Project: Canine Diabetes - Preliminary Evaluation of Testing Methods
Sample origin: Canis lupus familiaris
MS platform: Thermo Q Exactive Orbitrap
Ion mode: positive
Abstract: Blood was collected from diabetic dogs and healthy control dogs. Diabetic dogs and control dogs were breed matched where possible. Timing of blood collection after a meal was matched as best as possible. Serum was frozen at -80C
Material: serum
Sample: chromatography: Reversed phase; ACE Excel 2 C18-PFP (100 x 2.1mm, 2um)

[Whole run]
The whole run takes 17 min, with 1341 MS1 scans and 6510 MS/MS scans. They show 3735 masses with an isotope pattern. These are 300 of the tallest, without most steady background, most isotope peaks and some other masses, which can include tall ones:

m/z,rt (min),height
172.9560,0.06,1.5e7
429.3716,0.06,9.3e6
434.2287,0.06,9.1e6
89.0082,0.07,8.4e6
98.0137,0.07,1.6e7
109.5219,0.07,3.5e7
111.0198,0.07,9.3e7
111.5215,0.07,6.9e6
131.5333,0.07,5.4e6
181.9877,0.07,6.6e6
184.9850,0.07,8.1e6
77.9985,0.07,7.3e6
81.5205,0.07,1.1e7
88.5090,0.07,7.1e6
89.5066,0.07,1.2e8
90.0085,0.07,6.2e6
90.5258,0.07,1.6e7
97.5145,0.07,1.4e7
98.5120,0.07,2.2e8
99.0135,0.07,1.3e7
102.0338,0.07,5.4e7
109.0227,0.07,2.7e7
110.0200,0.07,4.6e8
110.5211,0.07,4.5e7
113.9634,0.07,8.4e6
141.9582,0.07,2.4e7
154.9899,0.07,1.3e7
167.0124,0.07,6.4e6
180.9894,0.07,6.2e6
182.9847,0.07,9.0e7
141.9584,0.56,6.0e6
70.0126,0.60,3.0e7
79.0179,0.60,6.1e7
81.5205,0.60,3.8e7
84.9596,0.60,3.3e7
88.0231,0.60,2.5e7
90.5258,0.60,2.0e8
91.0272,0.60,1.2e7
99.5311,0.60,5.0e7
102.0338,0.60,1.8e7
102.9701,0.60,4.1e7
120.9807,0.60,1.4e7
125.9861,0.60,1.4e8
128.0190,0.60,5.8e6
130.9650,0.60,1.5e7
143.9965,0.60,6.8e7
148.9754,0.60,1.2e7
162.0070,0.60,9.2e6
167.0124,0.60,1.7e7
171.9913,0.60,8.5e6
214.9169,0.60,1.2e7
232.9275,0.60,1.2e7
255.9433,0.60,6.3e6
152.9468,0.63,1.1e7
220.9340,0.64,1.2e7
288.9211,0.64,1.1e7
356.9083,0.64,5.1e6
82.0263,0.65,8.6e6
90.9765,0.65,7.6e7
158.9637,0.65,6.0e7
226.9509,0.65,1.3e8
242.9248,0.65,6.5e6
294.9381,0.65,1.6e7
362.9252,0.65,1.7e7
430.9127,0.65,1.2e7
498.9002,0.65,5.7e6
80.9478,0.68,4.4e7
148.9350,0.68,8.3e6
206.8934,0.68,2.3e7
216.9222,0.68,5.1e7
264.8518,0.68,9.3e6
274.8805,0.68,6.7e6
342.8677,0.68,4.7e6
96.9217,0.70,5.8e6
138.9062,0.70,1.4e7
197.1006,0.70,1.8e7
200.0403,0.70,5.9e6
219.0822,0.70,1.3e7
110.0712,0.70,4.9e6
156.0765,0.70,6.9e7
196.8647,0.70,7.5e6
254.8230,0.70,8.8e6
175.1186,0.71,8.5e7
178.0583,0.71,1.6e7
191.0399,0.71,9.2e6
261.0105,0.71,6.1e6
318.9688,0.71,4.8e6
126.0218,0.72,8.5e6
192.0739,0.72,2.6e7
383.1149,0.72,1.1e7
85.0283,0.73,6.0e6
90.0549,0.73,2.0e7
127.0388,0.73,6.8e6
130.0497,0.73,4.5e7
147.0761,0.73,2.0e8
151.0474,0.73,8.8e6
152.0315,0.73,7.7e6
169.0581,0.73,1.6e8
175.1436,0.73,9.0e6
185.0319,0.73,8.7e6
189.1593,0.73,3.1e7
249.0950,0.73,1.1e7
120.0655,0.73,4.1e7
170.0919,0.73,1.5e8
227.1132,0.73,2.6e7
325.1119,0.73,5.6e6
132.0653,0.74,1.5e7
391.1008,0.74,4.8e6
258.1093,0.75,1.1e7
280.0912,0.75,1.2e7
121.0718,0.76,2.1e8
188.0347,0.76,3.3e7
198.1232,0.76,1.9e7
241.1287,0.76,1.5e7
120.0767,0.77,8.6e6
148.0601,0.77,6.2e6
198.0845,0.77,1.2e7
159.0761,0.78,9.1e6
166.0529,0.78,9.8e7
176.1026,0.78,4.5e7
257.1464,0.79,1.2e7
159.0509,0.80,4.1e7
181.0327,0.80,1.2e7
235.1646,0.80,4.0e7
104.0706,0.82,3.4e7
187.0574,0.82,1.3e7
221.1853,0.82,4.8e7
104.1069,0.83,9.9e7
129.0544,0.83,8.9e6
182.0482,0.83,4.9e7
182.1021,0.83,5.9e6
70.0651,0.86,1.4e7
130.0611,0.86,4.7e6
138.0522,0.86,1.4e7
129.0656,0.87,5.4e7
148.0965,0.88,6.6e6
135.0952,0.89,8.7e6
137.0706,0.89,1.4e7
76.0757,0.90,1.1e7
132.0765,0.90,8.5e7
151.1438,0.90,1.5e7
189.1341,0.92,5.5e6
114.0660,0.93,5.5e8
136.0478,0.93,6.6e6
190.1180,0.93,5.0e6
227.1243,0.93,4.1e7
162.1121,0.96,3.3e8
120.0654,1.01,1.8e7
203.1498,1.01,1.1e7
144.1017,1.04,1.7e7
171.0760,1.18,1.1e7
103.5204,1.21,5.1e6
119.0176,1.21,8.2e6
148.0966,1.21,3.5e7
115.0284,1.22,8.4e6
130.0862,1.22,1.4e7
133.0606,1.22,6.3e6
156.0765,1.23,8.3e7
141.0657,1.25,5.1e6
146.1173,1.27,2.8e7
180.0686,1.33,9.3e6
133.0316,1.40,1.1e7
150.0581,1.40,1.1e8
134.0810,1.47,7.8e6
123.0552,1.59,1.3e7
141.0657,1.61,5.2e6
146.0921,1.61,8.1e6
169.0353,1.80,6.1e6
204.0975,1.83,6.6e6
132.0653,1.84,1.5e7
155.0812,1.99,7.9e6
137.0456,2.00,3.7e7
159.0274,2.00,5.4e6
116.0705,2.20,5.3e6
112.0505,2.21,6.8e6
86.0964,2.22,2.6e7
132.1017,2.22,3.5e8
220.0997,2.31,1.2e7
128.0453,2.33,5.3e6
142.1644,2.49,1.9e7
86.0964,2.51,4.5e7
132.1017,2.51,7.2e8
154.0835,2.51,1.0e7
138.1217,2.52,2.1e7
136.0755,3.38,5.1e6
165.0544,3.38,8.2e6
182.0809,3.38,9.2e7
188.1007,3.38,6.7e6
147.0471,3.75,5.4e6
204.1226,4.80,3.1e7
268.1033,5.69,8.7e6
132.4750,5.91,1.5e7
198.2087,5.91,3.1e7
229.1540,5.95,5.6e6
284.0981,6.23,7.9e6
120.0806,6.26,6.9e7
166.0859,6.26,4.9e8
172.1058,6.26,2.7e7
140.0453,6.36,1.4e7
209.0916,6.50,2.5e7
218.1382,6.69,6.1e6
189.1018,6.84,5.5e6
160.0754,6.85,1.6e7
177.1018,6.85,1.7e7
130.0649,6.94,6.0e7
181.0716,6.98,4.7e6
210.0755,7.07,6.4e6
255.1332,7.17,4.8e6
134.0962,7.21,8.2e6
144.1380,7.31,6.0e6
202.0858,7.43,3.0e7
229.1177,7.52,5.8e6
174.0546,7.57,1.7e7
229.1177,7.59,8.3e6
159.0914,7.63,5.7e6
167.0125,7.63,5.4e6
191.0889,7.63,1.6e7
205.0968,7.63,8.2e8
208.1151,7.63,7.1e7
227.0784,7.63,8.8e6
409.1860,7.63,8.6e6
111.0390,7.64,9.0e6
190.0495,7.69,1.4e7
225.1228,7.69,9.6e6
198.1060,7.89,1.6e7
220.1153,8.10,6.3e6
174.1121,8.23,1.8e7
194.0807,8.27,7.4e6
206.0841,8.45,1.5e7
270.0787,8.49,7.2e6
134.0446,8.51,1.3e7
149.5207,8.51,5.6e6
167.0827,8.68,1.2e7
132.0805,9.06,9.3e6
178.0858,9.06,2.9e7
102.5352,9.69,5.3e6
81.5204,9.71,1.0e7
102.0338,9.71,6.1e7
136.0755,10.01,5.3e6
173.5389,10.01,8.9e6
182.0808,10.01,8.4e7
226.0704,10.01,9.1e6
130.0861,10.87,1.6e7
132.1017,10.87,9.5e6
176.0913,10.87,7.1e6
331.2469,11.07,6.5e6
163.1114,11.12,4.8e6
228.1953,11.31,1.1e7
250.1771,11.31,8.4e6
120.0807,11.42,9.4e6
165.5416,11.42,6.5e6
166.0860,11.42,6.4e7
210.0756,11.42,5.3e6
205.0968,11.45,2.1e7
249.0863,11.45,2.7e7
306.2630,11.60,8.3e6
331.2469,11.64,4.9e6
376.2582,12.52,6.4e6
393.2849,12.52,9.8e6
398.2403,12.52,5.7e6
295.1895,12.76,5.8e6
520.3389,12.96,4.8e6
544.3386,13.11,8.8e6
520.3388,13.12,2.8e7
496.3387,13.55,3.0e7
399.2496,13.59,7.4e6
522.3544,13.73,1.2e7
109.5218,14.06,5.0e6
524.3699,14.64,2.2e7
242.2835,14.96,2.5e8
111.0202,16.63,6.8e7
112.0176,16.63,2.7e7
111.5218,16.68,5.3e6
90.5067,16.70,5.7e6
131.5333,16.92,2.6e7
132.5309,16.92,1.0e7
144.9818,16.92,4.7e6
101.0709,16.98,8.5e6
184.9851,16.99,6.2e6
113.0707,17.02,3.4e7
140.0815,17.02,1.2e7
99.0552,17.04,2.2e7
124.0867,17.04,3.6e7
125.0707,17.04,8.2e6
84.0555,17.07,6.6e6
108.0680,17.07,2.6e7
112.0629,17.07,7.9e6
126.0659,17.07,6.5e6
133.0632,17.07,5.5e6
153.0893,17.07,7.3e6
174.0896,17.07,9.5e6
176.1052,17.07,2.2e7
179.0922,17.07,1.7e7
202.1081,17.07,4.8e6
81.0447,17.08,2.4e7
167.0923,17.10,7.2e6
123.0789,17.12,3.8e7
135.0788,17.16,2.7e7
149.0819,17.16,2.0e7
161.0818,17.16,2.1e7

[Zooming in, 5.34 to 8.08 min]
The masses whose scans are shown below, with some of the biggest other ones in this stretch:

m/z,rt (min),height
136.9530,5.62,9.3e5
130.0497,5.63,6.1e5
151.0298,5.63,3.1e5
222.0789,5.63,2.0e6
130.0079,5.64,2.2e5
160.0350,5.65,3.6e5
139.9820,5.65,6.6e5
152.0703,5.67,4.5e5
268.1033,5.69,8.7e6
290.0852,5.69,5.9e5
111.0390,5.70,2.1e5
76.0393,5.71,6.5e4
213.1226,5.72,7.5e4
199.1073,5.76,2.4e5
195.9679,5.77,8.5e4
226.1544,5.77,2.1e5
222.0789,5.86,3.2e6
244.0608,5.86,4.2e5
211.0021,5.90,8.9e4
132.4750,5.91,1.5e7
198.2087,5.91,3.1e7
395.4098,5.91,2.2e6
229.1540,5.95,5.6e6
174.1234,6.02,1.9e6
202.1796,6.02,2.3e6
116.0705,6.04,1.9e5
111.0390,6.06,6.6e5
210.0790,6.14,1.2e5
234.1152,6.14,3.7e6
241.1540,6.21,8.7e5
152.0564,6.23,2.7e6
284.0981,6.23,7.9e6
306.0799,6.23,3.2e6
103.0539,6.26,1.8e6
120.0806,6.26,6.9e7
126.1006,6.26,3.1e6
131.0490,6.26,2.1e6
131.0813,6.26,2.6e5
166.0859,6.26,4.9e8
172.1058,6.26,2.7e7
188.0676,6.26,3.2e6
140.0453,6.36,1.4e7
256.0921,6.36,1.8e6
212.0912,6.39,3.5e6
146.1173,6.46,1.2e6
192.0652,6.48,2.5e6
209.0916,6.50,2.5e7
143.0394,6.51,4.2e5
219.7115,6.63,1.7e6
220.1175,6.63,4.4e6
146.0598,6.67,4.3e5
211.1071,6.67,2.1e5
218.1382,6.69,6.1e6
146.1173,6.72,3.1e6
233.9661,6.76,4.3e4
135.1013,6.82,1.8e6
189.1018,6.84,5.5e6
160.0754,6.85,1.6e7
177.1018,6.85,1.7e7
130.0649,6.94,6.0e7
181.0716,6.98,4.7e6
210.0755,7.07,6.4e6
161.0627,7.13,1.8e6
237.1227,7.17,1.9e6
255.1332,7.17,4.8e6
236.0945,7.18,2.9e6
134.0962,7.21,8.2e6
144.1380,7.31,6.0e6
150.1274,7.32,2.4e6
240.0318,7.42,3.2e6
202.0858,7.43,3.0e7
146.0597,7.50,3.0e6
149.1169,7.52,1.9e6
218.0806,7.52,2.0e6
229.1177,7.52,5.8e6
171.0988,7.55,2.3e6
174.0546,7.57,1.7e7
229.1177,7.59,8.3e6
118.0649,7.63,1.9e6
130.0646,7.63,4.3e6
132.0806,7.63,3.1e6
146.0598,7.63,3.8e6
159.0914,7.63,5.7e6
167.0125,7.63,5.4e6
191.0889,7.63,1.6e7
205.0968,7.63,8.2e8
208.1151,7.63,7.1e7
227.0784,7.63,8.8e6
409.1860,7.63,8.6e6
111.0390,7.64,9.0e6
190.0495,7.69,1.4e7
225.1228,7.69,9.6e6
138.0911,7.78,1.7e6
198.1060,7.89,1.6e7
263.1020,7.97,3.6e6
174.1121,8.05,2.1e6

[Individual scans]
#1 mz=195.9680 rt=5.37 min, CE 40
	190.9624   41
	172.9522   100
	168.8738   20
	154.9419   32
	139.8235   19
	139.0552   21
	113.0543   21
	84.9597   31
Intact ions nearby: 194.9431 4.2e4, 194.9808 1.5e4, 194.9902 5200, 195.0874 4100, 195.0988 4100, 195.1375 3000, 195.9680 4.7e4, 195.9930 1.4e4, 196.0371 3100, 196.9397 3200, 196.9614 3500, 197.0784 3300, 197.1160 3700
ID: Reads as inorganic or metal-containing ion.

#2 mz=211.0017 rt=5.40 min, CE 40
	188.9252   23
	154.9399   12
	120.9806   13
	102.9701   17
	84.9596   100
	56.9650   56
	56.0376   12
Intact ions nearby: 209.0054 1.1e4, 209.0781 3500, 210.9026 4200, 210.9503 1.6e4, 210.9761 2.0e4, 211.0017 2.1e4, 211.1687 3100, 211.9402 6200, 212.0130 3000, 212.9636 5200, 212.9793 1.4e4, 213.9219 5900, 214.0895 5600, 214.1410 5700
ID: Reads as inorganic or metal-containing ion. The spectrum may be mixed.

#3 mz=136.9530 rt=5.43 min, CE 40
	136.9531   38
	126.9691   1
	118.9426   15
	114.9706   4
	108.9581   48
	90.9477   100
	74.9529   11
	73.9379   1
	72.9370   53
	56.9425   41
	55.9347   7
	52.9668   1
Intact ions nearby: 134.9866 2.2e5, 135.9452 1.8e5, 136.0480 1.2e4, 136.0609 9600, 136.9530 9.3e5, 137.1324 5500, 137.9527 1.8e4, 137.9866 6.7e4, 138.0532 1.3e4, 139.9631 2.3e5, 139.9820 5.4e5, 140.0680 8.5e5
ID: Reads as inorganic or metal-containing ion.

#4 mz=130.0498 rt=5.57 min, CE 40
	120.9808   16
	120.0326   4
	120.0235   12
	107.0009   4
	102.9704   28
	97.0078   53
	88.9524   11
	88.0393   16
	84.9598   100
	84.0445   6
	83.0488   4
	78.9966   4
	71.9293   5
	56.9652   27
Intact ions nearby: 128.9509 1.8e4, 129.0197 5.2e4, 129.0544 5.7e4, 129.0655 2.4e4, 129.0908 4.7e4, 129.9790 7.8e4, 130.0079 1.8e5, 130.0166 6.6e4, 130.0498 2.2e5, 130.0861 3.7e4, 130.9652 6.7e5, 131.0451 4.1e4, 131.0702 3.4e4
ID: The ion is C5H8NO3+. May be an in-source fragment. Much of the strong signal is not assigned to this ion. The spectrum may be mixed.

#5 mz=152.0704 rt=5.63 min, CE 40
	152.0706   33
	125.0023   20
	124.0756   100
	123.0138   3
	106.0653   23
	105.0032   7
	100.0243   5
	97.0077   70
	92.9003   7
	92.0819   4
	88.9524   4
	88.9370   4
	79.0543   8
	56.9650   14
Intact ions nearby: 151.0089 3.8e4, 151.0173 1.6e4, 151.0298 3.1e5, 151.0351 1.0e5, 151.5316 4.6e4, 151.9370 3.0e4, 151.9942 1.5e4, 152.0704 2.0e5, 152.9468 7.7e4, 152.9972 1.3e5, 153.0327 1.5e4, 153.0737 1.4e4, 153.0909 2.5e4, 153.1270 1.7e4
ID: The ion is C8H10NO2+.
Assigned peaks:
79.0543 C6H7+ (loss of C2H3NO2)
106.0653 C7H8N+ (loss of CH2O2)
124.0756 C7H10NO+ (loss of CO)
152.0706 C8H10NO2+ (precursor)

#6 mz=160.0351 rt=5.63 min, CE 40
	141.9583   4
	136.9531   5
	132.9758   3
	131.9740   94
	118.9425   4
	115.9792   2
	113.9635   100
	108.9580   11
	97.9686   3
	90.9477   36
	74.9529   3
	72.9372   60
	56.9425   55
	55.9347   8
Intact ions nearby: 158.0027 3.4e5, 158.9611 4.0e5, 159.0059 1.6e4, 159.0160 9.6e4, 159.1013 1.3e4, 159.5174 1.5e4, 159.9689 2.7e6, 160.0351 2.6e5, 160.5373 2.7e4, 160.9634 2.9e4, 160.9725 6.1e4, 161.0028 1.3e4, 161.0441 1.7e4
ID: Reads as inorganic or metal-containing ion. The spectrum may be mixed.

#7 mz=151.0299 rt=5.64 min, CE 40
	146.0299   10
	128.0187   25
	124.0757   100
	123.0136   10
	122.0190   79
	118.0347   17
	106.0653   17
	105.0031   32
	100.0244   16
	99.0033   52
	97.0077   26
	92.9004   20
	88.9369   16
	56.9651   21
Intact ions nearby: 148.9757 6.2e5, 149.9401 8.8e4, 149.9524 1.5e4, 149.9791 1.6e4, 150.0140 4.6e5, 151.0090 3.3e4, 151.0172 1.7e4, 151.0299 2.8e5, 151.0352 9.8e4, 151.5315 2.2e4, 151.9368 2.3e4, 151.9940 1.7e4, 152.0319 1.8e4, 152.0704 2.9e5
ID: No confident match or formula.

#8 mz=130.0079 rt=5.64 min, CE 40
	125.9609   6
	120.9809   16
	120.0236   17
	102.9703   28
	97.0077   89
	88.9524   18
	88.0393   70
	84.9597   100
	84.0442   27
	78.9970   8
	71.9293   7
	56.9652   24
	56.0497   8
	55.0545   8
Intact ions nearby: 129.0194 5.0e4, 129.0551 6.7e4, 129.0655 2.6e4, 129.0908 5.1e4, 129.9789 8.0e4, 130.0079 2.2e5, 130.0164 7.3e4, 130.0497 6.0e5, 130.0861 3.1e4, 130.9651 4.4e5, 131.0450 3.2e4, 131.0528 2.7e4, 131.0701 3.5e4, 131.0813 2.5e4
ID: No confident match or formula. The spectrum may be mixed.

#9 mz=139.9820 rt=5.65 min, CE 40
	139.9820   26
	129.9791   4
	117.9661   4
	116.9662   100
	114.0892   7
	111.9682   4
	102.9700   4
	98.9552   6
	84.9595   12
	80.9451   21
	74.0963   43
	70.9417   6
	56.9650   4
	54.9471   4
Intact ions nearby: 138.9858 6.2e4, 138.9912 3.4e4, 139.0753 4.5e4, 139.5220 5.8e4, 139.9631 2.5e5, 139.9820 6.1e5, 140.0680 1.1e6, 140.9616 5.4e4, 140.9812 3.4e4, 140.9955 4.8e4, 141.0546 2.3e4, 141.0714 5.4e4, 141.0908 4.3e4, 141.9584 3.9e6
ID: Reads as inorganic or metal-containing ion. The spectrum may be mixed.

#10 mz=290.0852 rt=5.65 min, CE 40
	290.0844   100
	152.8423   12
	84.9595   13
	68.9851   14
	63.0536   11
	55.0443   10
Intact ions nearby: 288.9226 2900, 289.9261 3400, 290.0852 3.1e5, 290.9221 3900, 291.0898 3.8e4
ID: The ion is C10H13N5NaO4+. Another ion of the same compound would help confirm this.

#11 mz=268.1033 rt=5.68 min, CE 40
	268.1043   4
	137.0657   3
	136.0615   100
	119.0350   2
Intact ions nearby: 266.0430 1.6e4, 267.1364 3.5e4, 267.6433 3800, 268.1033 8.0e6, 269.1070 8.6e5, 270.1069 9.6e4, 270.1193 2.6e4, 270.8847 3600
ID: [M+H]+ of C10H13N5O4, probably Adenosine, Nc1ncnc2c1ncn2C1OC(CO)C(O)C1O.
Assigned peaks:
136.0615 C5H6N5+ protonated adenine
268.1043 C10H14N5O4+ (precursor)
Ranked candidates for C10H13N5O4 [M+H]+:
Adenosine, Nc1ncnc2c1ncn2C1OC(CO)C(O)C1O (0.75)
other (0.25)

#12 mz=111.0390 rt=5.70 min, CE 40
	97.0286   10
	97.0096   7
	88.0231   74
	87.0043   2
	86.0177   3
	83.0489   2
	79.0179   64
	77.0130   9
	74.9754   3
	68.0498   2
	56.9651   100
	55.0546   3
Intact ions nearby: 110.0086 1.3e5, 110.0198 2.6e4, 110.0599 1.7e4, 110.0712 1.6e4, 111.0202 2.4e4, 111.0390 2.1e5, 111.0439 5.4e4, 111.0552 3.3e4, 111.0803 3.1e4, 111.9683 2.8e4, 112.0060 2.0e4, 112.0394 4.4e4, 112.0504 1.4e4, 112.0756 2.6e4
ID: Unassigned.

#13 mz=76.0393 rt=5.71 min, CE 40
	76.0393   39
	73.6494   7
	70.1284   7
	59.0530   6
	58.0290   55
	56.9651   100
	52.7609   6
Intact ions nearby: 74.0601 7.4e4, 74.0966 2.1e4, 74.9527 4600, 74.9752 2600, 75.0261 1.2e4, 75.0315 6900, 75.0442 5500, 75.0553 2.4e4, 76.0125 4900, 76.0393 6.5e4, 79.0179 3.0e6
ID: Likely formula C2H5NO2 ([M+H]+, ion C2H6NO2+).

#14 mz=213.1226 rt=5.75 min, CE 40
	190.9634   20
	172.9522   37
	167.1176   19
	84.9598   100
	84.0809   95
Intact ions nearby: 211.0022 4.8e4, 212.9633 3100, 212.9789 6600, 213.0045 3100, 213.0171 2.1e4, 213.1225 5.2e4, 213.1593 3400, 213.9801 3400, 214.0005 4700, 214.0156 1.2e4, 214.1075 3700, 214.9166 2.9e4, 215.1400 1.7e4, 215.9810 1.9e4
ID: Precursor loses CH2O2 to 167.1176, C5H7NO3 to 84.0809.

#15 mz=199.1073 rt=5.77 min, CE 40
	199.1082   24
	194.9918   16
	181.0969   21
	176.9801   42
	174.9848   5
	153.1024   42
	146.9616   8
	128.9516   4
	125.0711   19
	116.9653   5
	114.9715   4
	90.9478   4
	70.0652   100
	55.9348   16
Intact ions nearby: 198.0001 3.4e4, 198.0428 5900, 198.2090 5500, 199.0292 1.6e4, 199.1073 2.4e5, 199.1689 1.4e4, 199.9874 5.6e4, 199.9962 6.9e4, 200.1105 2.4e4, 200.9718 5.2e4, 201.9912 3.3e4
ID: The ion is C9H15N2O3+.
Assigned peaks:
70.0652 C4H8N+
125.0711 C6H9N2O+ (loss of C3H6O2)
153.1024 C8H13N2O+ (loss of CH2O2)
181.0969 C9H13N2O2+ (loss of H2O)
199.1082 C9H15N2O3+ (precursor)
Ranked candidates for C9H14N2O3 [M+H]+:
O=C1NC(CCO)C(=O)N2CCCC12 (0.36)
other (0.64)

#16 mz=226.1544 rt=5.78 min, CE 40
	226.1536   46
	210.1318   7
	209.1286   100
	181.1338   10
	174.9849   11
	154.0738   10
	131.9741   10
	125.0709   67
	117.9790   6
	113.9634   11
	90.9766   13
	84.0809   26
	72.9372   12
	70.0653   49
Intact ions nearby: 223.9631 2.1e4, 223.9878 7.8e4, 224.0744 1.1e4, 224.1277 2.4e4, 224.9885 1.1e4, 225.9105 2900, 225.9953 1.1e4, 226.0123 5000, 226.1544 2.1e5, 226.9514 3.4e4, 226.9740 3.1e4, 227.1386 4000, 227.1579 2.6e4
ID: Likely formula C11H19N3O2 ([M+H]+, ion C11H20N3O2+). Likely class: Carboxylic acids and derivatives.
Assigned peaks:
70.0653 C4H8N+
84.0809 C5H10N+
125.0709 C6H9N2O+
154.0738 C7H10N2O2+•
181.1338 C10H17N2O+ (loss of CH3NO)
209.1286 C11H17N2O2+ (loss of NH3)
226.1536 C11H20N3O2+ (precursor)

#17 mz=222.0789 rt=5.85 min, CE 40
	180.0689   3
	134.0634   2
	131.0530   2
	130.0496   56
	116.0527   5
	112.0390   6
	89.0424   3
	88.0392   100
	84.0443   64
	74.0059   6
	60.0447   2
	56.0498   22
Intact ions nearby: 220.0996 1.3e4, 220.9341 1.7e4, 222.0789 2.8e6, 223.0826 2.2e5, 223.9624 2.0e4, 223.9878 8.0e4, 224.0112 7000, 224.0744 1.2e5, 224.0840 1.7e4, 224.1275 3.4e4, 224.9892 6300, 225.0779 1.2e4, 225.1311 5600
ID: Likely formula C8H15NO4S ([M+H]+, ion C8H16NO4S+).
Assigned peaks:
56.0498 C3H6N+
74.0059 C2H4NS+
84.0443 C4H6NO+
88.0392 C3H6NO2+
112.0390 C5H6NO2+
116.0527 C5H10NS+
130.0496 C5H8NO3+ (loss of C3H8OS)

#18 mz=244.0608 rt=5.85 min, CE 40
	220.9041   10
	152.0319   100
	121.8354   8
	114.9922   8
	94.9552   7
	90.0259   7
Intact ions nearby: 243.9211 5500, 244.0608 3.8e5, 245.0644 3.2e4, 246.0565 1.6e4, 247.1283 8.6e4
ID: Elutes with scan 17, and the two masses fit one molecule, C8H15NO4S, as [M+H]+ there and [M+Na]+ here. That would make the ion C8H15NNaO4S+.
Assigned peaks:
94.9552 C2NaOS+
152.0319 C5H7NNaO3+ (loss of C3H8OS)

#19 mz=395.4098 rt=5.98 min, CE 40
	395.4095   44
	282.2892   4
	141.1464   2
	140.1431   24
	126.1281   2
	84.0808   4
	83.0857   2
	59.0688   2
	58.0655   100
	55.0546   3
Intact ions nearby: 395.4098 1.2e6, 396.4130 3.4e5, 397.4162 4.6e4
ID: [M+H]+ of HALS: 61260-55-7 (C24H50N4); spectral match. CC1(C)CC(NCCCCCCNC2CC(C)(C)NC(C)(C)C2)CC(C)(C)N1 A positional isomer or stereoisomer could give the same spectrum. Belongs to Organoheterocyclic compounds.
Assigned peaks:
55.0546 C4H7+
58.0655 C3H8N+
83.0857 C6H11+
84.0808 C5H10N+ tetrahydropyridinium (piperidine type)
126.1281 C8H16N+
140.1431 C9H18N+ (*C1CC(C)(C)NC(C)(C)C1)
282.2892 C17H36N3+
395.4095 C24H51N4+ (precursor)

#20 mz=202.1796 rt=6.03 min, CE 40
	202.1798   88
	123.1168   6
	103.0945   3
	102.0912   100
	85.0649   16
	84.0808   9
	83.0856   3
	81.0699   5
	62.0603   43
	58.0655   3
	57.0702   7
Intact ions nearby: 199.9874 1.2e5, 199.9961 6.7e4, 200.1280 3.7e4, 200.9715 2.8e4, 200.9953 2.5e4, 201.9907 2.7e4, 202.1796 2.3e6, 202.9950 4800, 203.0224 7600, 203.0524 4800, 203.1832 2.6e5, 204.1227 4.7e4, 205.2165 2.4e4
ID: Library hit: 4-Hydroxy-1-(2-hydroxyethyl)-2,2,6,6-tetramethylpiperidine; C11H23NO2; [M+H]+; CC1(C)CC(O)CC(C)(C)N1CCO. Isomers are not excluded.
Assigned peaks:
57.0702 C4H9+
58.0655 C3H8N+
62.0603 C2H8NO+
81.0699 C6H9+
83.0856 C6H11+
84.0808 C5H10N+ tetrahydropyridinium (piperidine type)
85.0649 C5H9O+
102.0912 C5H12NO+
123.1168 C9H15+
202.1798 C11H24NO2+ (precursor)

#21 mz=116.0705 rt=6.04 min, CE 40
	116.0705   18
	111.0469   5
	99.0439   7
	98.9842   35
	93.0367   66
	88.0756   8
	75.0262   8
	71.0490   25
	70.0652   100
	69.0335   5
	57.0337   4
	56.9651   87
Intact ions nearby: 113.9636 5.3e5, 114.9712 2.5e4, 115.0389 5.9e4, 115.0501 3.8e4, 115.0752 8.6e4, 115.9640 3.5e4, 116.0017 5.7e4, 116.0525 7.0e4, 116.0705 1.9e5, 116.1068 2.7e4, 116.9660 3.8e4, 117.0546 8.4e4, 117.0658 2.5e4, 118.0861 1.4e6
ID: Tentative composition C5H10NO2+. Much of the strong signal is not assigned to this ion. The spectrum may be mixed.

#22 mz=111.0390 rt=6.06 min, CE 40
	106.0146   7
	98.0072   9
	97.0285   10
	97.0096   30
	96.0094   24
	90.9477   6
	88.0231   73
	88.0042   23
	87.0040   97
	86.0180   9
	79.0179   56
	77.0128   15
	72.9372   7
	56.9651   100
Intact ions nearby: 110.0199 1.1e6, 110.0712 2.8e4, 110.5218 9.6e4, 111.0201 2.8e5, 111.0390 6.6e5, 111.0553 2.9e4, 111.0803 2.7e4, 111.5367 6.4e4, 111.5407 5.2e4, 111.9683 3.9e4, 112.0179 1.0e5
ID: Not annotated.

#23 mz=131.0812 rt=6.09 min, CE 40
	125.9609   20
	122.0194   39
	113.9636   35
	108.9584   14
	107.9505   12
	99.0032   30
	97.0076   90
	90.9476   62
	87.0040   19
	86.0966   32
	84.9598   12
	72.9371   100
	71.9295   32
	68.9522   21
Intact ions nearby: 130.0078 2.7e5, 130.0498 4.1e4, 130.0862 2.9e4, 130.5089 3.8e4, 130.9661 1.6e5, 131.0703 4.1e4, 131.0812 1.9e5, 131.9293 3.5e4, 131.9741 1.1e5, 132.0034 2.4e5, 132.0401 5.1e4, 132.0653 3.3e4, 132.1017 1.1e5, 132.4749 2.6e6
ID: Tentative composition C5H11N2O2+. Another ion of the same compound would help confirm this. Much of the strong signal is not assigned to this ion. The spectrum may be mixed.

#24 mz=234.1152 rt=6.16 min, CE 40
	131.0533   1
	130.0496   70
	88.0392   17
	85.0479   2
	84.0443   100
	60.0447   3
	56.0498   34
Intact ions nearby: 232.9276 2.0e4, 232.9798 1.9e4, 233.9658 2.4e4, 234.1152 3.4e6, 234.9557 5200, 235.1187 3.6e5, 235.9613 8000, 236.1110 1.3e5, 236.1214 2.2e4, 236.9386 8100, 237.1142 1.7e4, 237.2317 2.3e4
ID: Tentative composition C10H20NO3S+. Likely class: Carboxylic acids and derivatives.
Assigned peaks:
56.0498 C3H6N+
84.0443 C4H6NO+
88.0392 C3H6NO2+
130.0496 C5H8NO3+
Ranked candidates:
CCCC[S+](C)CC(NC(C)=O)C(=O)O as [M]+ (in silico) (0.13)
2-acetamido-3-pentylsulfanylpropanoic acid, CCCCCSCC(NC(C)=O)C(=O)O as [M+H]+ (0.03)
other (0.84)

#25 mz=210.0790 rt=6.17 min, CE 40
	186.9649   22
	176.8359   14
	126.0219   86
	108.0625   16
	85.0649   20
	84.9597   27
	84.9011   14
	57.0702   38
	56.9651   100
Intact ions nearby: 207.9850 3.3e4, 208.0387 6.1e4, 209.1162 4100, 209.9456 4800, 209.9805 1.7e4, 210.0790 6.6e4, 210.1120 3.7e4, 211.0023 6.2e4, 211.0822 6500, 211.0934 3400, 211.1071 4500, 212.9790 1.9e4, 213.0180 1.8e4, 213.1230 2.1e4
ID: Tentative composition C7H16NO4S+. This spectrum alone may not be enough to confirm it. Much of the strong signal is not assigned to this ion.

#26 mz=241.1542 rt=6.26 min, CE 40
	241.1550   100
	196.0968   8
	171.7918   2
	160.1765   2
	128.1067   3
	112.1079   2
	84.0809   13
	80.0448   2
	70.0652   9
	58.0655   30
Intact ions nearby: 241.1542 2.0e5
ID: The ion is C12H21N2O3+. Likely class: Carboxylic acids and derivatives.
Assigned peaks:
58.0655 C3H8N+
70.0652 C4H8N+
84.0809 C5H10N+
128.1067 C7H14NO+
196.0968 C10H14NO3+ (loss of C2H7N)
241.1550 C12H21N2O3+ (precursor)

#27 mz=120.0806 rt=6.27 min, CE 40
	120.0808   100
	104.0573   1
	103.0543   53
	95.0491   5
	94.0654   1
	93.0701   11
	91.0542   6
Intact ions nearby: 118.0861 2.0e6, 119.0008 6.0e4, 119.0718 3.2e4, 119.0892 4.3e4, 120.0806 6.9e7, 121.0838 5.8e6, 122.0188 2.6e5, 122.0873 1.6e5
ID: The ion is C8H10N+. May be an in-source fragment.
Assigned peaks:
91.0542 C7H7+ (loss of CH3N)
93.0701 C7H9+ (loss of HCN)
103.0543 C8H7+ (loss of NH3)
120.0808 C8H10N+ (precursor)

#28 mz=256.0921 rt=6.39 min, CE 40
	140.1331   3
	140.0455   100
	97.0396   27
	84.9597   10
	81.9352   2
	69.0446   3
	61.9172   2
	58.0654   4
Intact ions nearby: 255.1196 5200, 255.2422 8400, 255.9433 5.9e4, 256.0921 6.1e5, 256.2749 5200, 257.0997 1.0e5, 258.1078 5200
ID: [M+H]+ of C10H13N3O5; probably 5-Formyl-deoxycytidine, Nc1nc(=O)n(C2CC(O)C(CO)O2)cc1C=O or a near isomer.
Assigned peaks:
58.0654 C3H8N+
97.0396 C4H5N2O+
140.0455 C5H6N3O2+
Ranked candidates for C10H13N3O5 [M+H]+:
5-Formyl-deoxycytidine, Nc1nc(=O)n(C2CC(O)C(CO)O2)cc1C=O (0.12)
other (0.88)

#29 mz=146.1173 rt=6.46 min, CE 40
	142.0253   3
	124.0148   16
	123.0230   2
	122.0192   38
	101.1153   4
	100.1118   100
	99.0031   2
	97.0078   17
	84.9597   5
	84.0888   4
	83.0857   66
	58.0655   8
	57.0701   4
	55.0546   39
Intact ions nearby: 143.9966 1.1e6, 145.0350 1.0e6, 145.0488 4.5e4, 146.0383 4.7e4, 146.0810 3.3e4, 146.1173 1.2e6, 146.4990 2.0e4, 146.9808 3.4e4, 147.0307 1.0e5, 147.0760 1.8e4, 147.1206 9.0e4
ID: The ion is C7H16NO2+. Likely class: Carboxylic acids and derivatives.
Assigned peaks:
55.0546 C4H7+ (loss of C3H9NO2)
57.0701 C4H9+ (loss of C3H7NO2)
58.0655 C3H8N+ (loss of C4H8O2)
83.0857 C6H11+ (loss of CH5NO2)
100.1118 C6H14N+ (loss of CH2O2)

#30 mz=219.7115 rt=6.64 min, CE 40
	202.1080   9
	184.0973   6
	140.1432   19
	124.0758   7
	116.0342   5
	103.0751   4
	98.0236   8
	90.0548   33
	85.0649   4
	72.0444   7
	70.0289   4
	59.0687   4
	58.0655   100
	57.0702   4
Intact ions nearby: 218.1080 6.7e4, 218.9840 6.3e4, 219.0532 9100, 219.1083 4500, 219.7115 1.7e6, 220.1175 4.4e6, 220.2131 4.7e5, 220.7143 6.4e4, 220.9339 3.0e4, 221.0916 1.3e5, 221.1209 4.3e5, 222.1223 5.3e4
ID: Reads as multiply charged ion. Another ion of the same compound would help confirm this. The spectrum may be mixed.

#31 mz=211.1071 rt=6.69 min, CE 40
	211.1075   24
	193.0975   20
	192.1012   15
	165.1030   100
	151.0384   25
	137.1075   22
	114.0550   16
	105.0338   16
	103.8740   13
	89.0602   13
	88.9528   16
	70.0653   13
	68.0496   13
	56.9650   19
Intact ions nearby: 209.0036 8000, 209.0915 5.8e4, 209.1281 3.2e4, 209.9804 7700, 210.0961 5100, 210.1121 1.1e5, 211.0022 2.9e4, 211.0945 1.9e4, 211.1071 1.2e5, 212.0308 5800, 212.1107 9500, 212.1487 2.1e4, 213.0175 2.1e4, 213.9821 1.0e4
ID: Tentatively Pelopurin A, O=C1C2CCCN2C(=O)C2(O)CCCN12 or a related isomer (C10H14N2O3, [M+H]+). Likely class: Carboxylic acids and derivatives.
Assigned peaks:
68.0496 C4H6N+
70.0653 C4H8N+
89.0602 C4H9O2+
105.0338 C7H5O+
114.0550 C5H8NO2+ (loss of C5H7NO)
137.1075 C8H13N2+ (loss of C2H2O3)
151.0384 C8H7O3+ (loss of C2H8N2)
165.1030 C9H13N2O+ (loss of CH2O2)
193.0975 C10H13N2O2+ (loss of H2O)
211.1075 C10H15N2O3+ (precursor)

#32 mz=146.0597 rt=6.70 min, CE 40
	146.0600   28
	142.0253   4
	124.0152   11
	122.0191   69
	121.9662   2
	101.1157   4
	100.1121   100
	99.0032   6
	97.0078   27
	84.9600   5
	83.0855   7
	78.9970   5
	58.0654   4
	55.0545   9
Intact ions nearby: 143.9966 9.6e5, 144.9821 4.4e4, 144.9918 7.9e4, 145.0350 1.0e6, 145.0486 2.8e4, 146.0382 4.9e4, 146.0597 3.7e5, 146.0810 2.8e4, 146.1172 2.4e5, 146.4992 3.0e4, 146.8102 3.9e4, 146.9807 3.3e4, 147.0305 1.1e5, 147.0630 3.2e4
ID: Tentative composition C9H8NO+. This spectrum alone may not be enough to confirm it. Much of the strong signal is not assigned to this ion. The spectrum may be mixed.

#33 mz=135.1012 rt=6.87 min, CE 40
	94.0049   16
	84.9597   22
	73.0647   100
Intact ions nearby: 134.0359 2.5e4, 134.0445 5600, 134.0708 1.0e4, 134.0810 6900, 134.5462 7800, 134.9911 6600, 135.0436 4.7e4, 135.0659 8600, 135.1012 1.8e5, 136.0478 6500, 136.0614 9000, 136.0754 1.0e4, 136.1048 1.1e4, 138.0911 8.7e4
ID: The ion is C6H15O3+. Likely class: Organooxygen compounds.
Assigned peaks:
73.0647 C4H9O+ (loss of C2H6O2)
Ranked candidates for C6H14O3 [M+H]+:
2-(2-Ethoxyethoxy)ethanol, CCOCCOCCO (0.11)
other (0.89)

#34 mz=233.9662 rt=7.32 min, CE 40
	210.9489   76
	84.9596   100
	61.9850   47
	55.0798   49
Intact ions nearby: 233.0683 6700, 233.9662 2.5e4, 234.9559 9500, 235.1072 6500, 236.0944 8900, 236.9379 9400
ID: Reads as inorganic or metal-containing ion.

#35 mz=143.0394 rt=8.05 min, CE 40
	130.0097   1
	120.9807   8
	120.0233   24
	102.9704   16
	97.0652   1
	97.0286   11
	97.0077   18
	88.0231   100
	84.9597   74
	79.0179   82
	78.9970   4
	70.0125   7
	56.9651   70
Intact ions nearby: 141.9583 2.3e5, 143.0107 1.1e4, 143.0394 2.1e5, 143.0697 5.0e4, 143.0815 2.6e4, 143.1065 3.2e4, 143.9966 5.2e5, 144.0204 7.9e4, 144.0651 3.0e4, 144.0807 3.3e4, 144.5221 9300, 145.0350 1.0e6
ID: Unknown.

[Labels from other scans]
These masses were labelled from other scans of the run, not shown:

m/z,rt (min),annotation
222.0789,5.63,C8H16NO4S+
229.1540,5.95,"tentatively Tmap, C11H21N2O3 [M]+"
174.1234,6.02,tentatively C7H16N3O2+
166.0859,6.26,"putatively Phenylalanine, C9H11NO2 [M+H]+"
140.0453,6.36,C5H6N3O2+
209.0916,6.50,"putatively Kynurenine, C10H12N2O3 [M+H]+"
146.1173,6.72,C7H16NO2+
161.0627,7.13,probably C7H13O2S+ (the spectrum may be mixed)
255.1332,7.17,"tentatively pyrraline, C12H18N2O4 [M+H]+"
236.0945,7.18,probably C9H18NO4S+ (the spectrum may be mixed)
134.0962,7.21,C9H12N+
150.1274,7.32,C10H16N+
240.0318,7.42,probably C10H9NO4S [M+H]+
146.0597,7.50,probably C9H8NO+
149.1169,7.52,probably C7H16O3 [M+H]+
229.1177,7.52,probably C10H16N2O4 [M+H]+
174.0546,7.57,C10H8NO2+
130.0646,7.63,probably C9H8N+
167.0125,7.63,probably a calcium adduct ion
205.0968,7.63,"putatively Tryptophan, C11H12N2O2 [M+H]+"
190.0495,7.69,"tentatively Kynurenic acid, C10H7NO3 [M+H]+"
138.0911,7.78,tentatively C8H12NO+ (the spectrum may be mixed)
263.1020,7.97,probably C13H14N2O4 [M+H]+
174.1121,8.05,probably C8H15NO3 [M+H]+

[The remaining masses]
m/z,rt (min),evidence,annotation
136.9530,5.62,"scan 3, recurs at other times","probably an inorganic or metal-containing ion (perhaps background, or a peak's tail)"
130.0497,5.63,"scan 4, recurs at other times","probably C5H8NO3+ (the spectrum may be mixed) (perhaps background, or a peak's tail)"
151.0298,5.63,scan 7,not assigned
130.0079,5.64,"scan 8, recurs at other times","not assigned (perhaps background, or a peak's tail)"
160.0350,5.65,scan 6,probably an inorganic or metal-containing ion
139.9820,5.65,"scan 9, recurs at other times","probably an inorganic or metal-containing ion (perhaps background, or a peak's tail)"
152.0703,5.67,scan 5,C8H10NO2+
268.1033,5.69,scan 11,"likely Adenosine, C10H13N5O4 [M+H]+"
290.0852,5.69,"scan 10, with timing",probably [M+Na]+ of the molecule that gives 268.1033 (likely Adenosine)
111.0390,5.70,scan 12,not assigned
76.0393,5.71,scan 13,probably C2H5NO2 [M+H]+
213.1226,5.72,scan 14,not assigned
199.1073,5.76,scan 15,C9H15N2O3+
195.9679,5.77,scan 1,probably an inorganic or metal-containing ion
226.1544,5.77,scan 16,probably C11H19N3O2 [M+H]+
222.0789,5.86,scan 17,probably C8H15NO4S [M+H]+
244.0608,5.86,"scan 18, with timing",probably [M+Na]+ of the molecule that gives 222.0789 (C8H15NO4S)
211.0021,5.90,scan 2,probably an inorganic or metal-containing ion
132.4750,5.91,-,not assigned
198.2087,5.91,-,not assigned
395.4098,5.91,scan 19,"putatively HALS: 61260-55-7, C24H50N4 [M+H]+, usually a lab contaminant"
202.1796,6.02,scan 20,"putatively 4-Hydroxy-1-(2-hydroxyethyl)-2,2,6,6-tetramethylpiperidine, C11H23NO2 [M+H]+, usually a lab contaminant"
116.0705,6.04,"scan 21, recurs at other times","tentatively C5H10NO2+ (the spectrum may be mixed) (perhaps background, or a peak's tail)"
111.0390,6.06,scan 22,not assigned
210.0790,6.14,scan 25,tentatively C7H16NO4S+ (the spectrum may be mixed)
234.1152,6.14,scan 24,tentatively C10H20NO3S+
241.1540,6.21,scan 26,C12H21N2O3+
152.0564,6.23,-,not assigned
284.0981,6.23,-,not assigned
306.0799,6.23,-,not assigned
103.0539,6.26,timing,probably an in-source fragment of the molecule that gives 120.0806 (C8H10N+)
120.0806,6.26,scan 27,C8H10N+
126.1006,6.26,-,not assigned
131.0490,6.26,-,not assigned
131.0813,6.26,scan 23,tentatively C5H11N2O2+ (the spectrum may be mixed)
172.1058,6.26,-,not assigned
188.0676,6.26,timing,probably [M+Na]+ of the molecule that gives 166.0859 (putatively Phenylalanine)
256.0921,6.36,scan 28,"likely 5-Formyl-deoxycytidine or an isomer, C10H13N3O5 [M+H]+"
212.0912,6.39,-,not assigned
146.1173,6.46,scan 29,C7H16NO2+
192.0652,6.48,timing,probably [M+H-NH3]+ of the molecule that gives 209.0916 (putatively Kynurenine)
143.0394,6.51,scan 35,not assigned
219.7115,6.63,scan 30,probably a multiply charged ion
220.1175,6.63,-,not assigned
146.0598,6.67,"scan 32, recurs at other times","tentatively C9H8NO+ (the spectrum may be mixed) (perhaps background, or a peak's tail)"
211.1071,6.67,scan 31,"tentatively Pelopurin A or an isomer, C10H14N2O3 [M+H]+"
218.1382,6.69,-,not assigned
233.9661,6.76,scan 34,probably an inorganic or metal-containing ion
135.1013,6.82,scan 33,C6H15O3+
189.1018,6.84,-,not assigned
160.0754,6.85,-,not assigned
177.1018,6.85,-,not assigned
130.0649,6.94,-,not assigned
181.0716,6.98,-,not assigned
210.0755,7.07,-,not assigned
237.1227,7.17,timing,probably [M+H-H2O]+ of the molecule that gives 255.1332 (tentatively pyrraline)
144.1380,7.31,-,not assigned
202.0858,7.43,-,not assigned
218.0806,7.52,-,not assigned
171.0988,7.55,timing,probably [M+Na]+ of the molecule that gives 149.1169 (C7H16O3)
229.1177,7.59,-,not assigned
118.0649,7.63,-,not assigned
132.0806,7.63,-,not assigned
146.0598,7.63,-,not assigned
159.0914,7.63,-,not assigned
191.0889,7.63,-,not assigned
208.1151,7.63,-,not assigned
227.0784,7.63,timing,probably [M+Na]+ of the molecule that gives 205.0968 (putatively Tryptophan)
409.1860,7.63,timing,probably [2M+H]+ of the molecule that gives 205.0968 (putatively Tryptophan)
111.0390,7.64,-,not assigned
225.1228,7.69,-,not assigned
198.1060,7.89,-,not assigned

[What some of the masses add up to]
- At 5.69 min, 2 masses probably come from one molecule, likely Adenosine (C10H13N5O4): 268.1033 [M+H]+ and 290.0852 [M+Na]+.
- At 5.86 min, 2 masses probably come from one molecule, C8H15NO4S: 222.0789 [M+H]+ and 244.0608 [M+Na]+.
- At 6.26 min, 2 masses probably come from one molecule, putatively Phenylalanine (C9H11NO2): 166.0859 [M+H]+ and 188.0676 [M+Na]+.
- At 6.50 min, 2 masses probably come from one molecule, putatively Kynurenine (C10H12N2O3): 209.0916 [M+H]+ and 192.0652 [M+H-NH3]+.
- At 7.17 min, 2 masses probably come from one molecule, tentatively pyrraline (C12H18N2O4): 255.1332 [M+H]+ and 237.1227 [M+H-H2O]+.
- At 7.52 min, 2 masses probably come from one molecule, C7H16O3: 149.1169 [M+H]+ and 171.0988 [M+Na]+.
- At 7.63 min, 3 masses probably come from one molecule, putatively Tryptophan (C11H12N2O2): 205.0968 [M+H]+, 227.0784 [M+Na]+ and 409.1860 [2M+H]+.